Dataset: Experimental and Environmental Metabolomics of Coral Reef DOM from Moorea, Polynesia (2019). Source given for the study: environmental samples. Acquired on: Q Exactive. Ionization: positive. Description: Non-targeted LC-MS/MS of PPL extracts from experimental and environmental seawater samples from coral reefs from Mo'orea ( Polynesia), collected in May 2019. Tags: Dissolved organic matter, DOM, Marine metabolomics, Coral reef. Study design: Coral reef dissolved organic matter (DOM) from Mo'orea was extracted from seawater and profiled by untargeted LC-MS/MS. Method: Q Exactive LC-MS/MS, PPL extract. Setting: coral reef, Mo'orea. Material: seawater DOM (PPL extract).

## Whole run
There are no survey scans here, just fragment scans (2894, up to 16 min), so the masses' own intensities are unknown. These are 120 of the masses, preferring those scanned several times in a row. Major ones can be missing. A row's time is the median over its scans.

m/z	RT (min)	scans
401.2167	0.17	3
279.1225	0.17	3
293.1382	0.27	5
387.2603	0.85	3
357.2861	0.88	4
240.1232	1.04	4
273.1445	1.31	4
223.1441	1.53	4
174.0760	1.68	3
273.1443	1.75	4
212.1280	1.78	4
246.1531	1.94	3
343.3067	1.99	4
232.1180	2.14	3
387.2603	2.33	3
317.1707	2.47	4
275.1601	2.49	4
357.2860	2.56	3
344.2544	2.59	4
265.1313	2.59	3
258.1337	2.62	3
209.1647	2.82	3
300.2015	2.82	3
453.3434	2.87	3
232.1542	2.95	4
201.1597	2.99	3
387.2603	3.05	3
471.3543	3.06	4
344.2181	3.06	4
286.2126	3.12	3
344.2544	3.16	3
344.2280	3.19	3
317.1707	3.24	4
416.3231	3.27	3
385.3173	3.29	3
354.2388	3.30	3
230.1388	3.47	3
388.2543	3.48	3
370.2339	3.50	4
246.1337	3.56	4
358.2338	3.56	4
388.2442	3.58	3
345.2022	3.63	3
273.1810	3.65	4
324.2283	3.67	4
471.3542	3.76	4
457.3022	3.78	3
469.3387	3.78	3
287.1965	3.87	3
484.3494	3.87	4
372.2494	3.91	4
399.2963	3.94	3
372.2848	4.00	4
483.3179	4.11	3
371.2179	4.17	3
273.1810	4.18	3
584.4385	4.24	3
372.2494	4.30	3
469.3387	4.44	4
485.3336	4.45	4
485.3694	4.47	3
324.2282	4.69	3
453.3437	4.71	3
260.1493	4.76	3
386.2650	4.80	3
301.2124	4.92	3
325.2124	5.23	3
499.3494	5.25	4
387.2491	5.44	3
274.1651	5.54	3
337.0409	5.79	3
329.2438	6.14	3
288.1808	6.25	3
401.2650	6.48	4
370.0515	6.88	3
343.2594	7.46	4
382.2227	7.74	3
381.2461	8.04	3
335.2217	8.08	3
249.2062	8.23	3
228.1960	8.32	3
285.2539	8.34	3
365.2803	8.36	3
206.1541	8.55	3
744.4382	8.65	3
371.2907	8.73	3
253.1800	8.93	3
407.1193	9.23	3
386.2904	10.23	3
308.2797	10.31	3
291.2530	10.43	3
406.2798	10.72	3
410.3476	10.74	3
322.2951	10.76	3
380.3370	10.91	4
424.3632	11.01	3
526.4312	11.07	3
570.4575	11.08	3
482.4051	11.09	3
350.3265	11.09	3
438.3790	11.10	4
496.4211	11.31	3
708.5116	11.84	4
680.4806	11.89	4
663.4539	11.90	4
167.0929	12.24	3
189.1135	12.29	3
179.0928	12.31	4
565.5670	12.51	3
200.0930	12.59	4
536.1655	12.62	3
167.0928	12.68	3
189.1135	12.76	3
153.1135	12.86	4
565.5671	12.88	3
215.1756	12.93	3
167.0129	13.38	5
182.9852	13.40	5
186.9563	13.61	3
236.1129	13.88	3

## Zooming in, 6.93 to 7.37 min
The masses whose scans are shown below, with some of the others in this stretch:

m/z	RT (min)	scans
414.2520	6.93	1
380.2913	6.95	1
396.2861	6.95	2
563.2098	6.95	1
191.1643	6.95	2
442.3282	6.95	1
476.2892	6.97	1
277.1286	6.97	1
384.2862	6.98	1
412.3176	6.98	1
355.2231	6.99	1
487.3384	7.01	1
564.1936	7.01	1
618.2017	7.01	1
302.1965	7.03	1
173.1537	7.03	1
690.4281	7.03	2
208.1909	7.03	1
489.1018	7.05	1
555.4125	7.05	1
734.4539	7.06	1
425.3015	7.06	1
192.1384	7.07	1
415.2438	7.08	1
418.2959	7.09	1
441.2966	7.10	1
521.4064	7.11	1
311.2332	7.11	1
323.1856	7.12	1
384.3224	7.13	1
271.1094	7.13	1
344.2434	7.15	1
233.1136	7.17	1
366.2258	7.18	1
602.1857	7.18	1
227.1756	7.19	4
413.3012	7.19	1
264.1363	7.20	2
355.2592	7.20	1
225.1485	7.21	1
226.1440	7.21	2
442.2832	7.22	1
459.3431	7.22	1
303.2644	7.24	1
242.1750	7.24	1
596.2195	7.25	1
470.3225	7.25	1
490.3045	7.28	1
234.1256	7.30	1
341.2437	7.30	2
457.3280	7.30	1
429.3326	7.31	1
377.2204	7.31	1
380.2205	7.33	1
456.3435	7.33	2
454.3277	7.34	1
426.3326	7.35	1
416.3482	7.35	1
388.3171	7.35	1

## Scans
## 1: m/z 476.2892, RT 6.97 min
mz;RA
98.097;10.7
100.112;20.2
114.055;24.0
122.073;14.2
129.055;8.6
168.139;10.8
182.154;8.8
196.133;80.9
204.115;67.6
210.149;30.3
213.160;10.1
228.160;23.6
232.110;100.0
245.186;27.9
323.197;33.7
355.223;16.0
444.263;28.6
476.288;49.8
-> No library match. No confident formula. Mass differences fit CH4O to 444.263. Fragments with one fitting formula: 168.139 C10H18NO+, 129.055 C6H9O3+, 114.055 C5H8NO2+, 100.112 C6H14N+, 98.097 C6H12N+.

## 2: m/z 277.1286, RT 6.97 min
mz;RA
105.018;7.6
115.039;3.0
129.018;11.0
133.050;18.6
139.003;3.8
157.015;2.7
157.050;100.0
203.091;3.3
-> Fragments: 157.050 C7H9O4+, 133.050 C5H9O4+, 129.018 C5H5O4+, 105.018 C3H5O4+. [M+H]+ of Triethyl citrate (C12H20O7); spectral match. CCOC(=O)CC(O)(CC(=O)OCC)C(=O)OCC

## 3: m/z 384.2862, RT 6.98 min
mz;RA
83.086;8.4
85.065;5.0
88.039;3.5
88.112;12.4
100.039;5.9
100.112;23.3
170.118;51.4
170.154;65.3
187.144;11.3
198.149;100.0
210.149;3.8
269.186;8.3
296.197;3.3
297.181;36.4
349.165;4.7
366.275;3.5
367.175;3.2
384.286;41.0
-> Assigned product ions: 198.149 C11H20NO2+, 170.154 C10H20NO+, 170.118 C9H16NO2+. C20H38N3O4+; most likely C20H37N3O4 as [M+H]+. No structure assigned. Confidence 0.84.

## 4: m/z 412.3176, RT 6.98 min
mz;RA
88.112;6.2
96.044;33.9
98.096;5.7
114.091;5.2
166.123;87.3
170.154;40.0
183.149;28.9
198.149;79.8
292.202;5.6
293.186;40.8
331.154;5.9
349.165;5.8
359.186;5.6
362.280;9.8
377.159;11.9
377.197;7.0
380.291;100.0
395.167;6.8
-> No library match. Formula candidates: C22H42N3O4+, score 0.32. Mass differences fit CH4O to 380.291. Fragments with one fitting formula: 170.154 C10H20NO+, 166.123 C10H16NO+, 98.096 C6H12N+, 96.044 C5H6NO+, 88.112 C5H14N+.

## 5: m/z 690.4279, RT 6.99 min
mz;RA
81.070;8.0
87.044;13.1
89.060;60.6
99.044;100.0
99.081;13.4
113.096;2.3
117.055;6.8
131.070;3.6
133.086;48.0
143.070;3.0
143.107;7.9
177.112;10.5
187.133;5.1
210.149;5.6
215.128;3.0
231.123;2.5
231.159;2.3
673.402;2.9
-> Fragments: 133.086 C6H13O3+, 99.044 C5H7O2+, 89.060 C4H9O2+. C31H64NO15+; most likely C31H60O15 as [M+NH4]+. No structure assigned. Confidence 0.99.
Structure candidates for C31H60O15 [M+NH4]+, most likely first: C#CCOCCOCCOCCOCCOCCOCCOCCOCCOCCOCCOCCOCCOCCOCCO: 19% | C=CC(=O)OCCOCCOCCOCCOCCOCCOCCOCCOCCOCCOCCOCCOCCOCC: 6% | none of these: 75%

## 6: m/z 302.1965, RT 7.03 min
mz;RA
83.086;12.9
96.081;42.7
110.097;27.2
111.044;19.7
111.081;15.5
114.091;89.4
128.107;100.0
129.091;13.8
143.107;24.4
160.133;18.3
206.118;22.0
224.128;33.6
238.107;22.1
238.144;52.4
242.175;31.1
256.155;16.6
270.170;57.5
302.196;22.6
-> Fragment formulas: 270.170 C14H24NO4+, 128.107 C7H14NO+, 114.091 C6H12NO+. C15H28NO5+; most likely C15H27NO5 as [M+H]+. No structure assigned. Confidence 0.97.
Structure candidates for C15H27NO5 [M+H]+, most likely first: O=C(O)CCCCCCNC(=O)CCCCCCC(=O)O (in silico): 5% | O=C(O)CCCCCCCC(=O)NCCCCCC(=O)O (in silico): 5% | none of these: 90%

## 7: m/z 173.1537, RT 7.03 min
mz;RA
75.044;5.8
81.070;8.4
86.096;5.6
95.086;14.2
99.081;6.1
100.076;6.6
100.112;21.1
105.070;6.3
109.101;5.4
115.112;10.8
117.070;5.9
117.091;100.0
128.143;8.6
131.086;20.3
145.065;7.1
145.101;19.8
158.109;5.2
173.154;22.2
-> C10H21O2+; most likely C10H20O2 as [M+H]+. No structure assigned. Confidence 0.95.

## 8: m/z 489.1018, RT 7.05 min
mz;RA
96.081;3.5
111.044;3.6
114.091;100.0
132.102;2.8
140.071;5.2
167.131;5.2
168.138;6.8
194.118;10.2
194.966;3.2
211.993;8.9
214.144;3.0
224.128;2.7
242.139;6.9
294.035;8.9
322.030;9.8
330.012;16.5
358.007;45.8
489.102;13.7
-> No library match. No confident formula. Fragments with one fitting formula: 168.138 C10H18NO+, 140.071 C7H10NO2+, 114.091 C6H12NO+.

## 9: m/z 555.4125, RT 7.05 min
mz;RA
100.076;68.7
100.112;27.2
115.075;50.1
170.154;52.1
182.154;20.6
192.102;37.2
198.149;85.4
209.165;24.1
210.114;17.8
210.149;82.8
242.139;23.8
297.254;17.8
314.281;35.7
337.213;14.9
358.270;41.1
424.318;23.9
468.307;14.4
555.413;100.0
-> C29H55N4O6+; most likely C29H54N4O6 as [M+H]+. No structure assigned. Confidence 0.95. Class: Fatty Acyls.

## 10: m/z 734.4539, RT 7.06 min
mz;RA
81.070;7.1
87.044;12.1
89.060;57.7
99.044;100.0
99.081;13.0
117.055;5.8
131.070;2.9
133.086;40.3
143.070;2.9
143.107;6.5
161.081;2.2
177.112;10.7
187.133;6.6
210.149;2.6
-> Assigned ions: 133.086 C6H13O3+, 99.081 C6H11O+, 99.044 C5H7O2+, 89.060 C4H9O2+. C33H68NO16+; most likely C33H64O16 as [M+NH4]+. No structure assigned. Confidence 0.97.

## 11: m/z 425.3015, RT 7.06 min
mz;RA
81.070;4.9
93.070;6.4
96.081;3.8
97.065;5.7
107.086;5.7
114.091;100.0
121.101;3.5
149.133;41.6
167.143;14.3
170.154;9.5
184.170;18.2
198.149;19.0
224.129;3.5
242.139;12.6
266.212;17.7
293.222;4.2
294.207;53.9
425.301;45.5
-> Best ion formula, uncertain: C23H41N2O5+. Confidence 0.57.

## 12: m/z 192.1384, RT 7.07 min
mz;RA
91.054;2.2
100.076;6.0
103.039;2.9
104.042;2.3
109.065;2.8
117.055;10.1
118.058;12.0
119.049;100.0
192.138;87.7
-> Ion formula C12H18NO+; adduct and structure open. Confidence 1.00. Class: Benzene and substituted derivatives.

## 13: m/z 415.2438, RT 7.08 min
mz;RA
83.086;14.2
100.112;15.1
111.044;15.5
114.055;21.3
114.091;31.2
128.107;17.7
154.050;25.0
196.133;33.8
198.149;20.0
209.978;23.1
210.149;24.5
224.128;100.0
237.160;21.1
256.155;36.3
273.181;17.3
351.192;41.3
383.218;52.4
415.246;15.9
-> Best ion formula, uncertain: C20H35N2O7+. Confidence 0.54.

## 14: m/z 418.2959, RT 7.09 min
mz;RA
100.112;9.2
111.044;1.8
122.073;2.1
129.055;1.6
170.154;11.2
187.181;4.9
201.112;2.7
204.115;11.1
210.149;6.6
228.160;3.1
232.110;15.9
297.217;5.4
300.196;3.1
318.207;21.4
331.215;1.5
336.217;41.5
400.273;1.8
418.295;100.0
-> Ion formula C25H40NO4+; adduct and structure open. Confidence 0.96.

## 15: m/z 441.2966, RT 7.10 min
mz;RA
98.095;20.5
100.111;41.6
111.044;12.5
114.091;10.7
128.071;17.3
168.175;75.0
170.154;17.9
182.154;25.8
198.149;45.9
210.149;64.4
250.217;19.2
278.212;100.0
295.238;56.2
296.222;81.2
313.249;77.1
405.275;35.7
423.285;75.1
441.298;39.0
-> Assigned ions: 423.285 C23H39N2O5+, 313.249 C17H33N2O3+, 296.222 C17H30NO3+, 278.212 C17H28NO2+, 210.149 C12H20NO2+, 168.175 C11H22N+. Best ion formula, uncertain: C23H41N2O6+. Confidence 0.81.

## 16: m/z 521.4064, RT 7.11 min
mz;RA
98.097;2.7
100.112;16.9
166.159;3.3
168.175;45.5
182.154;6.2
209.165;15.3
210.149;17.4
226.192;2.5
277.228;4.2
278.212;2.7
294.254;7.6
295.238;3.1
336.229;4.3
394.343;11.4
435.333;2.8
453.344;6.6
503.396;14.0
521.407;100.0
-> C29H53N4O4+; most likely C29H52N4O4 as [M+H]+. No structure assigned. Confidence 0.87.

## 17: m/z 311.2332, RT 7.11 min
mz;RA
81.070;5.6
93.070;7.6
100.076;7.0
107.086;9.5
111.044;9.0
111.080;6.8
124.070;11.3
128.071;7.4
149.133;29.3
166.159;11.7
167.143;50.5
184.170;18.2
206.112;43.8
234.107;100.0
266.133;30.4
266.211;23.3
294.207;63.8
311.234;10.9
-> Best ion formula, uncertain: C17H31N2O3+. This scan alone may not settle the call. Confidence 0.84.

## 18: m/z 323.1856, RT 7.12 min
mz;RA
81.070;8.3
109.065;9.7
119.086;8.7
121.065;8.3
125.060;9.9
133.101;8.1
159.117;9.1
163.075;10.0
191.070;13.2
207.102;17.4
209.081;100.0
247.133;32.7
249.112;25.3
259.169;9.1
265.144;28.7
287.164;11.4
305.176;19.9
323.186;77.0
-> Fragment formulas: 265.144 C15H21O4+, 247.133 C15H19O3+, 209.081 C11H13O4+. Ion formula C18H27O5+; adduct and structure open. Confidence 1.00.

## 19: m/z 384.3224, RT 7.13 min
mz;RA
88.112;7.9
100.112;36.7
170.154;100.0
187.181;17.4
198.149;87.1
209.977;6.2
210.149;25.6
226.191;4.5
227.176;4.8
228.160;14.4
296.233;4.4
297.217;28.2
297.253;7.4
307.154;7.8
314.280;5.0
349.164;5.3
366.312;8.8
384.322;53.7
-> C21H42N3O3+; most likely C21H41N3O3 as [M+H]+. No structure assigned. Confidence 0.98.

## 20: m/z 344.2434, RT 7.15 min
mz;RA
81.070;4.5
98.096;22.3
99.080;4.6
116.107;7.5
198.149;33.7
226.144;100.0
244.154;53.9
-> Ion formula C18H34NO5+; adduct and structure open. Confidence 0.94.

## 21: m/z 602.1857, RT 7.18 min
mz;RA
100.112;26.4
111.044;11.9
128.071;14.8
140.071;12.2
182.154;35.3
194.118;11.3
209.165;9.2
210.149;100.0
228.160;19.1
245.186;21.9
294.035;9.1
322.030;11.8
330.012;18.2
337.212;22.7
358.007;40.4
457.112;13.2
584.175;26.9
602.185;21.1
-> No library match. No confident formula. Mass differences fit H2O to 584.175. Fragments with one fitting formula: 140.071 C7H10NO2+, 111.044 C6H7O2+, 100.112 C6H14N+.

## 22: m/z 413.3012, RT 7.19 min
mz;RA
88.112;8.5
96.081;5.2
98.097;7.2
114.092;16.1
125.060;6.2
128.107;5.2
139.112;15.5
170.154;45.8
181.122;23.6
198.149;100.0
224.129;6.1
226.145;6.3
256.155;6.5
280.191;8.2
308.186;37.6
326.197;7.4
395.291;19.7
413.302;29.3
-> C22H41N2O5+; most likely C22H40N2O5 as [M+H]+. No structure assigned. Confidence 0.71.

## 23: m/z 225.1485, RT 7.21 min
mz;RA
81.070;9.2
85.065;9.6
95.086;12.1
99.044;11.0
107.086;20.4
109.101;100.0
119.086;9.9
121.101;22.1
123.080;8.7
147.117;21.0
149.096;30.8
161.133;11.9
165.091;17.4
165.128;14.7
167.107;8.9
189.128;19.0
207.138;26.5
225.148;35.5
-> Assigned ions: 207.138 C13H19O2+, 149.096 C10H13O+, 121.101 C9H13+, 109.101 C8H13+. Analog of 7-methylidene-10-oxo-4-propan-2-ylundec-5-enoic acid (C=C(C=CC(CCC(=O)O)C(C)C)CCC(C)=O); mass difference -28.0313, -C2H4. 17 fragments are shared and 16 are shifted. Likely C13H20O3, observed as [M+H]+. The scaffold is a hypothesis.

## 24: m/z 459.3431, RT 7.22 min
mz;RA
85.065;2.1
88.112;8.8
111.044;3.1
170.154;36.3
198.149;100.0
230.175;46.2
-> Best ion formula, uncertain: C24H47N2O6+. Confidence 0.80.
Structure candidates for C24H46N2O6 [M+H]+, most likely first: CCCCC(=O)CCC(=O)NCCCOCCOCCOCCCNC(C)(CC)C(C)=O: 8% | CCC(C)(NCCCOCCOCCOCCCNC(=O)CCC(=O)C(C)(C)C)C(C)=O: 5% | none of these: 87%

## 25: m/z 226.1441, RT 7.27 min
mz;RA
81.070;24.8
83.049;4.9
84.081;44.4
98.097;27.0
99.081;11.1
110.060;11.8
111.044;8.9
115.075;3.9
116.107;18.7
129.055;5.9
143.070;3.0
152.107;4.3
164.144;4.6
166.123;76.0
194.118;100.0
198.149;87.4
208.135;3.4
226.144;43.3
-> Ion formula C12H20NO3+; adduct and structure open. Confidence 1.00.

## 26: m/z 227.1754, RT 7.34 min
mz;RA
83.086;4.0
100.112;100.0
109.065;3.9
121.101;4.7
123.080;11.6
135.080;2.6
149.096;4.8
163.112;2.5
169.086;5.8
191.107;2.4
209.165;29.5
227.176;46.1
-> Fragment formulas: 209.165 C12H21N2O+, 100.112 C6H14N+. Ion formula C12H23N2O2+; adduct and structure open. Confidence 1.00.

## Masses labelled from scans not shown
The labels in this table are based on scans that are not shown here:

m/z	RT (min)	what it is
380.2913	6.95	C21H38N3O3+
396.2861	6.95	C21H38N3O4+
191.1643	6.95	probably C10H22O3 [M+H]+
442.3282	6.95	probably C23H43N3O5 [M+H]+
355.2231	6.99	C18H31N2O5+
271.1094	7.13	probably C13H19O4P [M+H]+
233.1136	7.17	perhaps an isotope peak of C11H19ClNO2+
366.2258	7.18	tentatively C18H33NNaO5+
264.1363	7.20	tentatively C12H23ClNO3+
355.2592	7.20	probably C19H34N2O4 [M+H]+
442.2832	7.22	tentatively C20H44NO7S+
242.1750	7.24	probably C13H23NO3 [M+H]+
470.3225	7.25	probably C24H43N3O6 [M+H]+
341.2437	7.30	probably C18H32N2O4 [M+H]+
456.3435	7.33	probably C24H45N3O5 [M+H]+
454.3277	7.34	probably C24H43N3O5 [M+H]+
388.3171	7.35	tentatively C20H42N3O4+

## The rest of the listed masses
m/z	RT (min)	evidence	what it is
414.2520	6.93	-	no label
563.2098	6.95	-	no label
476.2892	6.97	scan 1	no label
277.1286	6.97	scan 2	putatively Triethyl citrate, C12H20O7 [M+H]+, usually a lab contaminant
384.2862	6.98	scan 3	probably C20H37N3O4 [M+H]+
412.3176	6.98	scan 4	no label
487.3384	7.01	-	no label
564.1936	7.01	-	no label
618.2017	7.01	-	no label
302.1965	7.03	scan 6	probably C15H27NO5 [M+H]+
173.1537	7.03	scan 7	probably C10H20O2 [M+H]+
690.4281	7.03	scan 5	probably C31H60O15 [M+NH4]+
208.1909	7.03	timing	probably [M+NH4]+ of the molecule that gives 191.1643 (C10H22O3)
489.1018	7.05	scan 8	no label
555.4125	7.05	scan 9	probably C29H54N4O6 [M+H]+
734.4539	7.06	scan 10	probably C33H64O16 [M+NH4]+
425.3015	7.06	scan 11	tentatively C23H41N2O5+
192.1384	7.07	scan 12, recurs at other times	C12H18NO+ (perhaps background, or a peak's tail)
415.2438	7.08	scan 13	tentatively C20H35N2O7+
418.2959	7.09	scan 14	C25H40NO4+
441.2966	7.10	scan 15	tentatively C23H41N2O6+
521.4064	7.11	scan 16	probably C29H52N4O4 [M+H]+
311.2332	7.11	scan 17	tentatively C17H31N2O3+
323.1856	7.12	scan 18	C18H27O5+
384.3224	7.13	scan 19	probably C21H41N3O3 [M+H]+
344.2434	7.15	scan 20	C18H34NO5+
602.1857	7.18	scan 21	no label
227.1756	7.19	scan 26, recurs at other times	C12H23N2O2+ (perhaps background, or a peak's tail)
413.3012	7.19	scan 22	probably C22H40N2O5 [M+H]+
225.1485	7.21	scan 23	probably C13H20O3 [M+H]+
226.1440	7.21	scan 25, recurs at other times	C12H20NO3+ (perhaps background, or a peak's tail)
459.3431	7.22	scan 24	tentatively C24H47N2O6+
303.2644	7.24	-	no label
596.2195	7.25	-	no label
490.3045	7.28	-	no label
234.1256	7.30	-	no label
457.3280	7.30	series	probably a PEG-type polymer or detergent, in a series 44.026 Da apart in neutral mass
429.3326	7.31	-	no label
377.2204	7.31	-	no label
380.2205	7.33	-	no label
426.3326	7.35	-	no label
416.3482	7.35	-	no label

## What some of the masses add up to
- At 6.95 min, 2 masses probably come from one molecule, C10H22O3: 191.1643 [M+H]+ and 208.1909 [M+NH4]+.